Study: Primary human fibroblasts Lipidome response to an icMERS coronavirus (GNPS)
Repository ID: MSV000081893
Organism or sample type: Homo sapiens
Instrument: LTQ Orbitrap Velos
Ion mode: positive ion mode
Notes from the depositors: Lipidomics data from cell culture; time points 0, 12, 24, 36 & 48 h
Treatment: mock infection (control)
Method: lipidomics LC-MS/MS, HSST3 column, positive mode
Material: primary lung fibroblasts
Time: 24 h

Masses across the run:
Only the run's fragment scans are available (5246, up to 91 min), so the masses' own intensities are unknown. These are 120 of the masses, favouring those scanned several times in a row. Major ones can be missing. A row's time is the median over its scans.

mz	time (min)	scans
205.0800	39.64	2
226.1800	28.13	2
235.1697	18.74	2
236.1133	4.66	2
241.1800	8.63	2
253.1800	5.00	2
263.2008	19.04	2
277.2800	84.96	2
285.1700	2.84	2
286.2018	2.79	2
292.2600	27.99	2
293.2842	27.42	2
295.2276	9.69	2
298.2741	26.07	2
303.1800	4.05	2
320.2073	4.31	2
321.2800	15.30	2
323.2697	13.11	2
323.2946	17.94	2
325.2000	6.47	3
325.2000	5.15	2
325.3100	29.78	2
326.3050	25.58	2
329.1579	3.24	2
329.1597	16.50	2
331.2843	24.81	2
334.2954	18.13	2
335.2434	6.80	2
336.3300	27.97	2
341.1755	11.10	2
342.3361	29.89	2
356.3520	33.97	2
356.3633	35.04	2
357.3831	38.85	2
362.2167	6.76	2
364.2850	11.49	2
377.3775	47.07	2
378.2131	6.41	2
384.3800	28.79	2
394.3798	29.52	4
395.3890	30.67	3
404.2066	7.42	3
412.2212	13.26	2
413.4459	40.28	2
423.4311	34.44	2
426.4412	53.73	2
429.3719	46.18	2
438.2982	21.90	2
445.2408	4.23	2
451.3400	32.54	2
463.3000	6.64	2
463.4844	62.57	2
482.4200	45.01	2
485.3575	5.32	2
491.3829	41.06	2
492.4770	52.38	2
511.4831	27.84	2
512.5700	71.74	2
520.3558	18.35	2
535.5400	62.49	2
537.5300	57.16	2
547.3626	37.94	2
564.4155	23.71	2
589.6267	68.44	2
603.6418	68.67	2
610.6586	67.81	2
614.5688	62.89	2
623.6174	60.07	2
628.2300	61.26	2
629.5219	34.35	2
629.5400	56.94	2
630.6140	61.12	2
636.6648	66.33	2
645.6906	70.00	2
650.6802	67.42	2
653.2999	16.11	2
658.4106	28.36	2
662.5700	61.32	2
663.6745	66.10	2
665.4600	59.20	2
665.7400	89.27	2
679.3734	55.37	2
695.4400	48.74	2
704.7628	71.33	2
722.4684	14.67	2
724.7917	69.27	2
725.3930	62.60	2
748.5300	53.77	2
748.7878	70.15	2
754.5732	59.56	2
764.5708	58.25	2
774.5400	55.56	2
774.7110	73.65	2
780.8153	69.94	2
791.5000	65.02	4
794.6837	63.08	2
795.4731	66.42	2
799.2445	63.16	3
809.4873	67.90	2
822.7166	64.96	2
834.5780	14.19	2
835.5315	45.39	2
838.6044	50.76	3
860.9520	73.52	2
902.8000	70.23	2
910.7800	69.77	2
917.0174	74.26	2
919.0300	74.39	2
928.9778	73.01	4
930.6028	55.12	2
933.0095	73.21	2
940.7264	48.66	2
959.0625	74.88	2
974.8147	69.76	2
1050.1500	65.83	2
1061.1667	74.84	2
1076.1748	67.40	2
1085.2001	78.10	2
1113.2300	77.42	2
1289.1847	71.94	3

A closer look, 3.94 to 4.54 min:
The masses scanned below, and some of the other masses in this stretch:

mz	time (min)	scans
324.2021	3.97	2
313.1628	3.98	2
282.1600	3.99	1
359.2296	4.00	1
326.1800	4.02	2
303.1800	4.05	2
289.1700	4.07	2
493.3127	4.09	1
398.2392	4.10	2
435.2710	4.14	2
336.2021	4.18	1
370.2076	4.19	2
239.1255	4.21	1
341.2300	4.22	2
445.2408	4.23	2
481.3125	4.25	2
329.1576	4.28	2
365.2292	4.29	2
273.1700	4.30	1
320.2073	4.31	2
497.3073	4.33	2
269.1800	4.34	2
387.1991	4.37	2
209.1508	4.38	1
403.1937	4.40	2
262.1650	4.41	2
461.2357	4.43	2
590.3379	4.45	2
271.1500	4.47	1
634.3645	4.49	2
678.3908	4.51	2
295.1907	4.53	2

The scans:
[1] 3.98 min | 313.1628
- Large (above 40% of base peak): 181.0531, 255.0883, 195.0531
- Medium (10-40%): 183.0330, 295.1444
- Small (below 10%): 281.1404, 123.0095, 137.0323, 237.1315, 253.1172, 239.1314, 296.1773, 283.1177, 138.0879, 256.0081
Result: Best ion formula, uncertain: C14H26NaO6+. This scan alone may not settle the call. Some main peaks are unassigned, so the spectrum may be mixed.

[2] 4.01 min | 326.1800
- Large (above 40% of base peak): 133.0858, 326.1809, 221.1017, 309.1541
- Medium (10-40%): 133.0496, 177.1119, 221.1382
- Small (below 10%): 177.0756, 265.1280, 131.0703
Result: Tentatively 1,3,6,9,12,15,18-heptaoxacycloicosan-2-one, O=C1OCCOCCOCCOCCOCCOCCO1 (C13H24O8, [M+NH4]+). Estimated probability 0.70.
Fragment ions: 133.0496 C5H9O4+ loss of C8H19NO4; 133.0858 C6H13O3+ loss of C7H15NO5; 177.0756 C7H13O5+ loss of C6H15NO3; 177.1119 C8H17O4+ loss of C5H11NO4; 221.1017 C9H17O6+ loss of C4H11NO2; 221.1382 C10H21O5+ loss of C3H7NO3; 309.1541 C13H25O8+ loss of NH3; 326.1809 precursor
Candidates for C13H24O8 [M+NH4]+, with the chance of each: 1,3,6,9,12,15,18-heptaoxacycloicosan-2-one, O=C1OCCOCCOCCOCCOCCOCCO1: 70%; 1,4,7,10,13,16-hexaoxacyclooctadecane-2-carboxylic acid, O=C(O)C1COCCOCCOCCOCCOCCO1: 5%; none of these: 25%

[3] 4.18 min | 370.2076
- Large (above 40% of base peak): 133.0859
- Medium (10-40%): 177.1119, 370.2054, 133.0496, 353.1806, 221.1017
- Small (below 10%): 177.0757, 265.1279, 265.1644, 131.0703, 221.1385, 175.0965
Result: Precursor loses NH3 to 353.1806. Candidate ion formulas, none certain: C15H32NO9+ 0.52. If right, neutral C15H28O9, [M+NH4]+. If C15H32NO9+: fragments: 353.1806 C15H29O9+, 265.1279 C11H21O7+, 221.1017 C9H17O6+, 177.1119 C8H17O4+, 177.0757 C7H13O5+, 133.0859 C6H13O3+, 133.0496 C5H9O4+. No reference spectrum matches.

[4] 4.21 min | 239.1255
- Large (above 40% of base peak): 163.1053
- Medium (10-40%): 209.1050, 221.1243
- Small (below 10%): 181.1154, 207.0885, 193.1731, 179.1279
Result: No formula scored well. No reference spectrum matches.

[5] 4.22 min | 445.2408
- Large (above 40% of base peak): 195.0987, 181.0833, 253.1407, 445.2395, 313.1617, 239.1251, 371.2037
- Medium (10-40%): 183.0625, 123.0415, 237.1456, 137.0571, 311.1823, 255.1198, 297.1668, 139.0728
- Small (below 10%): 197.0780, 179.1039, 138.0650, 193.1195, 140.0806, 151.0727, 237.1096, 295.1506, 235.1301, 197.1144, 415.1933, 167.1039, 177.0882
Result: Best ion formula, uncertain: C20H38NaO9+. Estimated probability 0.69.
Fragment ions: 123.0415 C5H8NaO2+; 137.0571 C6H10NaO2+; 139.0728 C6H12NaO2+; 151.0727 C7H12NaO2+; 179.1039 C9H16NaO2+; 181.0833 C8H14NaO3+; 183.0625 C7H12NaO4+; 193.1195 C10H18NaO2+; 195.0987 C9H16NaO3+; 197.0780 C8H14NaO4+; 197.1144 C9H18NaO3+; 235.1301 C12H20NaO3+; 237.1096 C11H18NaO4+; 237.1456 C12H22NaO3+; 239.1251 C11H20NaO4+; 253.1407 C12H22NaO4+ loss of C8H16O5; 255.1198 C11H20NaO5+ loss of C9H18O4; 295.1506 C14H24NaO5+ loss of C6H14O4; 297.1668 C14H26NaO5+ loss of C6H12O4; 311.1823 C15H28NaO5+ loss of C5H10O4; 313.1617 C14H26NaO6+ loss of C6H12O3; 445.2395 precursor

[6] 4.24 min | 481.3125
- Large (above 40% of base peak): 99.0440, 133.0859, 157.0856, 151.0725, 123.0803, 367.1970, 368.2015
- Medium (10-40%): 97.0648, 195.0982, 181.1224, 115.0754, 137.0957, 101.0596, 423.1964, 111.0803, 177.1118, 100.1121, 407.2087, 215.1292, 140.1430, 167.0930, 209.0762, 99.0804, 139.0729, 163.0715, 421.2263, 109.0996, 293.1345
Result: Fragments with one fitting formula: 140.1430 C9H18N+, 100.1121 C6H14N+. No formula scored well. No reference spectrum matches.

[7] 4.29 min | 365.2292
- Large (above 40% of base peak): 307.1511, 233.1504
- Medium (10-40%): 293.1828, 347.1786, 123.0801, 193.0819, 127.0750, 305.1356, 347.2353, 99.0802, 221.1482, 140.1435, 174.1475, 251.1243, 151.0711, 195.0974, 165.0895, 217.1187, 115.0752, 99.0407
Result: Best ion formula, uncertain: C21H33O5+. The call may need more than this one scan.

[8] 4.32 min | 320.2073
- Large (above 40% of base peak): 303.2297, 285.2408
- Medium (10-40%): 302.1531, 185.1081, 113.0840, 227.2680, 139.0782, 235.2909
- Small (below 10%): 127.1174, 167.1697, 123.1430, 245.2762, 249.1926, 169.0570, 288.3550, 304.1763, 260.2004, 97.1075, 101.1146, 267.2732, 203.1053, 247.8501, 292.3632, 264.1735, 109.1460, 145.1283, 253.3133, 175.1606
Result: Composition C15H30NO6+; not identified further. This scan alone may not settle the call. Some main peaks are unassigned, so the spectrum may be mixed.

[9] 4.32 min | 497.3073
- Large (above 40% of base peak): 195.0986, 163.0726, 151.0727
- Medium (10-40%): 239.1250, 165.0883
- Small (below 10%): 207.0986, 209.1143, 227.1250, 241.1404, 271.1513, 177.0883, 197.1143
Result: Candidate ion formulas, none certain: C25H46NaO8+ 0.28. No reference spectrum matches.

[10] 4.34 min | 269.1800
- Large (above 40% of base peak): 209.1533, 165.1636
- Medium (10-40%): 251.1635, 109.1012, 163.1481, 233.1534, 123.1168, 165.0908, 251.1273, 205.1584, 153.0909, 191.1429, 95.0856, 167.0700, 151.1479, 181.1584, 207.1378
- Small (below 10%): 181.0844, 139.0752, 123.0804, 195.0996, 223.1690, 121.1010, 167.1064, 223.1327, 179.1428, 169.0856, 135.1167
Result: Fragments with one fitting formula: 165.1636 C12H21+, 163.1481 C12H19+, 151.1479 C11H19+, 135.1167 C10H15+, 123.1168 C9H15+, 121.1010 C9H13+, 109.1012 C8H13+, 95.0856 C7H11+. No formula scored well. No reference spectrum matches.

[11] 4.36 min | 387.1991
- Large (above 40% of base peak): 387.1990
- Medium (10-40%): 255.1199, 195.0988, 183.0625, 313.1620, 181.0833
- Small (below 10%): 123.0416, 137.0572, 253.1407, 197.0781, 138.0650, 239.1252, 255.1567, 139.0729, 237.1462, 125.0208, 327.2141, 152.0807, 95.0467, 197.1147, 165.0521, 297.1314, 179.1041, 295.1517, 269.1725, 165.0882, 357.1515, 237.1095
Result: Likely formula C17H32O8 ([M+Na]+, ion C17H32NaO8+). Estimated probability 0.86.
Fragment ions: 95.0467 C4H8NaO+; 123.0416 C5H8NaO2+; 125.0208 C4H6NaO3+; 137.0572 C6H10NaO2+; 139.0729 C6H12NaO2+; 181.0833 C8H14NaO3+; 183.0625 C7H12NaO4+; 195.0988 C9H16NaO3+ loss of C8H16O5; 197.0781 C8H14NaO4+ loss of C9H18O4; 197.1147 C9H18NaO3+ loss of C8H14O5; 237.1462 C12H22NaO3+ loss of C5H10O5; 239.1252 C11H20NaO4+ loss of C6H12O4; 253.1407 C12H22NaO4+ loss of C5H10O4; 255.1199 C11H20NaO5+ loss of C6H12O3; 255.1567 C12H24NaO4+ loss of C5H8O4; 387.1990 precursor

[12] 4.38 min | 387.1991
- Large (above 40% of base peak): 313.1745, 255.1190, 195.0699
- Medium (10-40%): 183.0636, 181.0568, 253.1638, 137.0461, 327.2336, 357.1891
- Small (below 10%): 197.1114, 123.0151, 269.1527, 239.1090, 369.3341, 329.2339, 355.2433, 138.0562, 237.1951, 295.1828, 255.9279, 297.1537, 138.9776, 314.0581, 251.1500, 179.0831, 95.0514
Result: Best ion formula, uncertain: C17H32NaO8+. This scan alone may not settle the call. Some main peaks are unassigned, so the spectrum may be mixed.

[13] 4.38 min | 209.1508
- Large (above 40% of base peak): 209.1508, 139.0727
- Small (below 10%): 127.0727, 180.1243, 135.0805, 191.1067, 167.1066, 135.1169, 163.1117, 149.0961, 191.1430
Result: No formula scored well. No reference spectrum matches.

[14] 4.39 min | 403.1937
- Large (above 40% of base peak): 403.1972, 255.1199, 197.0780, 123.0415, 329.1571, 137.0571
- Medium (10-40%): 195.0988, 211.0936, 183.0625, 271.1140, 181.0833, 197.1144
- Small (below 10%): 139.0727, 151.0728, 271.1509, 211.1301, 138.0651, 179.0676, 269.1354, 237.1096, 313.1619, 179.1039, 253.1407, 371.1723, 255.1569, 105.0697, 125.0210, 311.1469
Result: Likely formula C17H32O9 ([M+Na]+, ion C17H32NaO9+). Estimated probability 0.78.
Fragment ions: 105.0697 C8H9+; 123.0415 C5H8NaO2+; 125.0210 C4H6NaO3+; 137.0571 C6H10NaO2+; 139.0727 C6H12NaO2+; 151.0728 C7H12NaO2+; 179.0676 C8H12NaO3+; 179.1039 C9H16NaO2+; 181.0833 C8H14NaO3+; 183.0625 C7H12NaO4+; 195.0988 C9H16NaO3+; 197.0780 C8H14NaO4+; 197.1144 C9H18NaO3+; 211.0936 C9H16NaO4+ loss of C8H16O5; 211.1301 C10H20NaO3+ loss of C7H12O6; 237.1096 C11H18NaO4+ loss of C6H14O5; 253.1407 C12H22NaO4+ loss of C5H10O5; 255.1199 C11H20NaO5+ loss of C6H12O4; 269.1354 C12H22NaO5+ loss of C5H10O4; 271.1140 C11H20NaO6+ loss of C6H12O3; 271.1509 C12H24NaO5+ loss of C5H8O4; 403.1972 precursor

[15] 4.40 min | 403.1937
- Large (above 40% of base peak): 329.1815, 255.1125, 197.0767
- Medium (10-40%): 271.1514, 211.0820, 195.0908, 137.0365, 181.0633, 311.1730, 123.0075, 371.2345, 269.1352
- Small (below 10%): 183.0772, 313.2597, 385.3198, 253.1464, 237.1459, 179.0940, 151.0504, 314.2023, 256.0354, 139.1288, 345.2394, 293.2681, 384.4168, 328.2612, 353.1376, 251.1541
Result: Likely formula C17H32O9 ([M+Na]+, ion C17H32NaO9+). This scan alone may not settle the call. Estimated probability 0.72.
Fragment ions: 197.0767 C8H14NaO4+; 211.0820 C7H15O7+ loss of C10H17NaO2; 237.1459 C12H22NaO3+ loss of C5H10O6; 269.1352 C12H22NaO5+ loss of C5H10O4; 271.1514 C12H24NaO5+ loss of C5H8O4; 329.1815 C13H29O9+ loss of C4H3Na

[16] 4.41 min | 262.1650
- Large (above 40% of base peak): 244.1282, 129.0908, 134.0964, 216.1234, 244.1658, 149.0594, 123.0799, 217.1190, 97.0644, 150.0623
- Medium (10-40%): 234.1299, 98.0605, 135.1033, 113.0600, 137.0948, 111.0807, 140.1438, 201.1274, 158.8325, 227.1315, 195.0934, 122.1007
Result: Precursor loses C2H6O to 216.1234. Candidate ion formulas, none certain: C12H24NO5+ 0.59. If C12H24NO5+: peaks explained: 216.1234 C10H18NO4+, 149.0594 C9H9O2+, 137.0948 C9H13O+, 129.0908 C7H13O2+, 123.0799 C8H11O+, 113.0600 C6H9O2+, 111.0807 C7H11O+, 97.0644 C6H9O+. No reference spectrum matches.

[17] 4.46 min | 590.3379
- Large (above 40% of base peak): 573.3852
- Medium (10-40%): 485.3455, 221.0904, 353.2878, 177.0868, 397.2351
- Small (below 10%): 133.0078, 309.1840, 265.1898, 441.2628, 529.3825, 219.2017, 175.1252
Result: Composition C25H52NO14+; not identified further. This scan alone may not settle the call. Some main peaks are unassigned, so the spectrum may be mixed.

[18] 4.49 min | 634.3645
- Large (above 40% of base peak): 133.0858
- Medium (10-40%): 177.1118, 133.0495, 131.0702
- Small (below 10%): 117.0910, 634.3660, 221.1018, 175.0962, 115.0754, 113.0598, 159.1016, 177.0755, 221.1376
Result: Likely formula C27H52O15 ([M+NH4]+, ion C27H56NO15+). Estimated probability 0.88.
Fragment ions: 115.0754 C6H11O2+; 117.0910 C6H13O2+; 131.0702 C6H11O3+; 133.0495 C5H9O4+; 133.0858 C6H13O3+; 175.0962 C8H15O4+; 177.1118 C8H17O4+; 221.1018 C9H17O6+; 634.3660 precursor
Candidates for C27H52O15 [M+NH4]+, with the chance of each: C=COCCOCCOCCOCCOCCOCCOCCOCCOCCOCCOCCOCCOC(=O)O (in silico): 9%; CC(=O)OCCOCCOCCOCCOCCOCCOCCOCCOCCOCCOCCOCCC(=O)O: 3%; C=COC(=O)OCCOCCOCCOCCOCCOCCOCCOCCOCCOCCOCCOCCO (in silico): 3%; none of these: 85%

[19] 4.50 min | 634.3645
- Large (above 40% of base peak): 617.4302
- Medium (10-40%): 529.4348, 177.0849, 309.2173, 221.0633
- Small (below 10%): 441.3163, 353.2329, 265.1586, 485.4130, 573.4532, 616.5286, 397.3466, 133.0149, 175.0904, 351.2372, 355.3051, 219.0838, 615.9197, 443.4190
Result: Composition C27H56NO15+; not identified further. This scan alone may not settle the call. Some main peaks are unassigned, so the spectrum may be mixed.

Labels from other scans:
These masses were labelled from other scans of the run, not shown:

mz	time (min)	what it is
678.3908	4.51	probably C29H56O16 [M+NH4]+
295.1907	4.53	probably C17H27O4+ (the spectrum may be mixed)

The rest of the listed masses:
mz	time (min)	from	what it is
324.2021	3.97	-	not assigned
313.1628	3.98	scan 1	tentatively C14H26NaO6+ (the spectrum may be mixed)
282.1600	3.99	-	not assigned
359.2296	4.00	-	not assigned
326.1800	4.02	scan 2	tentatively 1,3,6,9,12,15,18-heptaoxacycloicosan-2-one, C13H24O8 [M+NH4]+, usually a lab contaminant
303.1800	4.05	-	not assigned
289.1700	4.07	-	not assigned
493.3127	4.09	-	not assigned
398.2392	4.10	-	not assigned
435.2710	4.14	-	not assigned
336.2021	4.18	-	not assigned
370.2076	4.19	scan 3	not assigned
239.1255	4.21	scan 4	not assigned
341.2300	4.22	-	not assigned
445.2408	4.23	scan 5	tentatively C20H38NaO9+
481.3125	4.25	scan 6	not assigned
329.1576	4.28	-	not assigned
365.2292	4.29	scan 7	tentatively C21H33O5+
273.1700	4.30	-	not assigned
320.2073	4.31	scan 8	probably C15H30NO6+ (the spectrum may be mixed)
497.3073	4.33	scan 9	not assigned
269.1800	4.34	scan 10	not assigned
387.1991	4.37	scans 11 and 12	probably C17H32O8 [M+Na]+
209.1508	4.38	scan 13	not assigned
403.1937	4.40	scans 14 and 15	probably C17H32O9 [M+Na]+
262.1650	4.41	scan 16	not assigned
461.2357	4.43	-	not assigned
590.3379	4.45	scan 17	probably C25H52NO14+ (the spectrum may be mixed)
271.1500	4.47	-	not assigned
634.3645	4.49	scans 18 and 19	probably C27H52O15 [M+NH4]+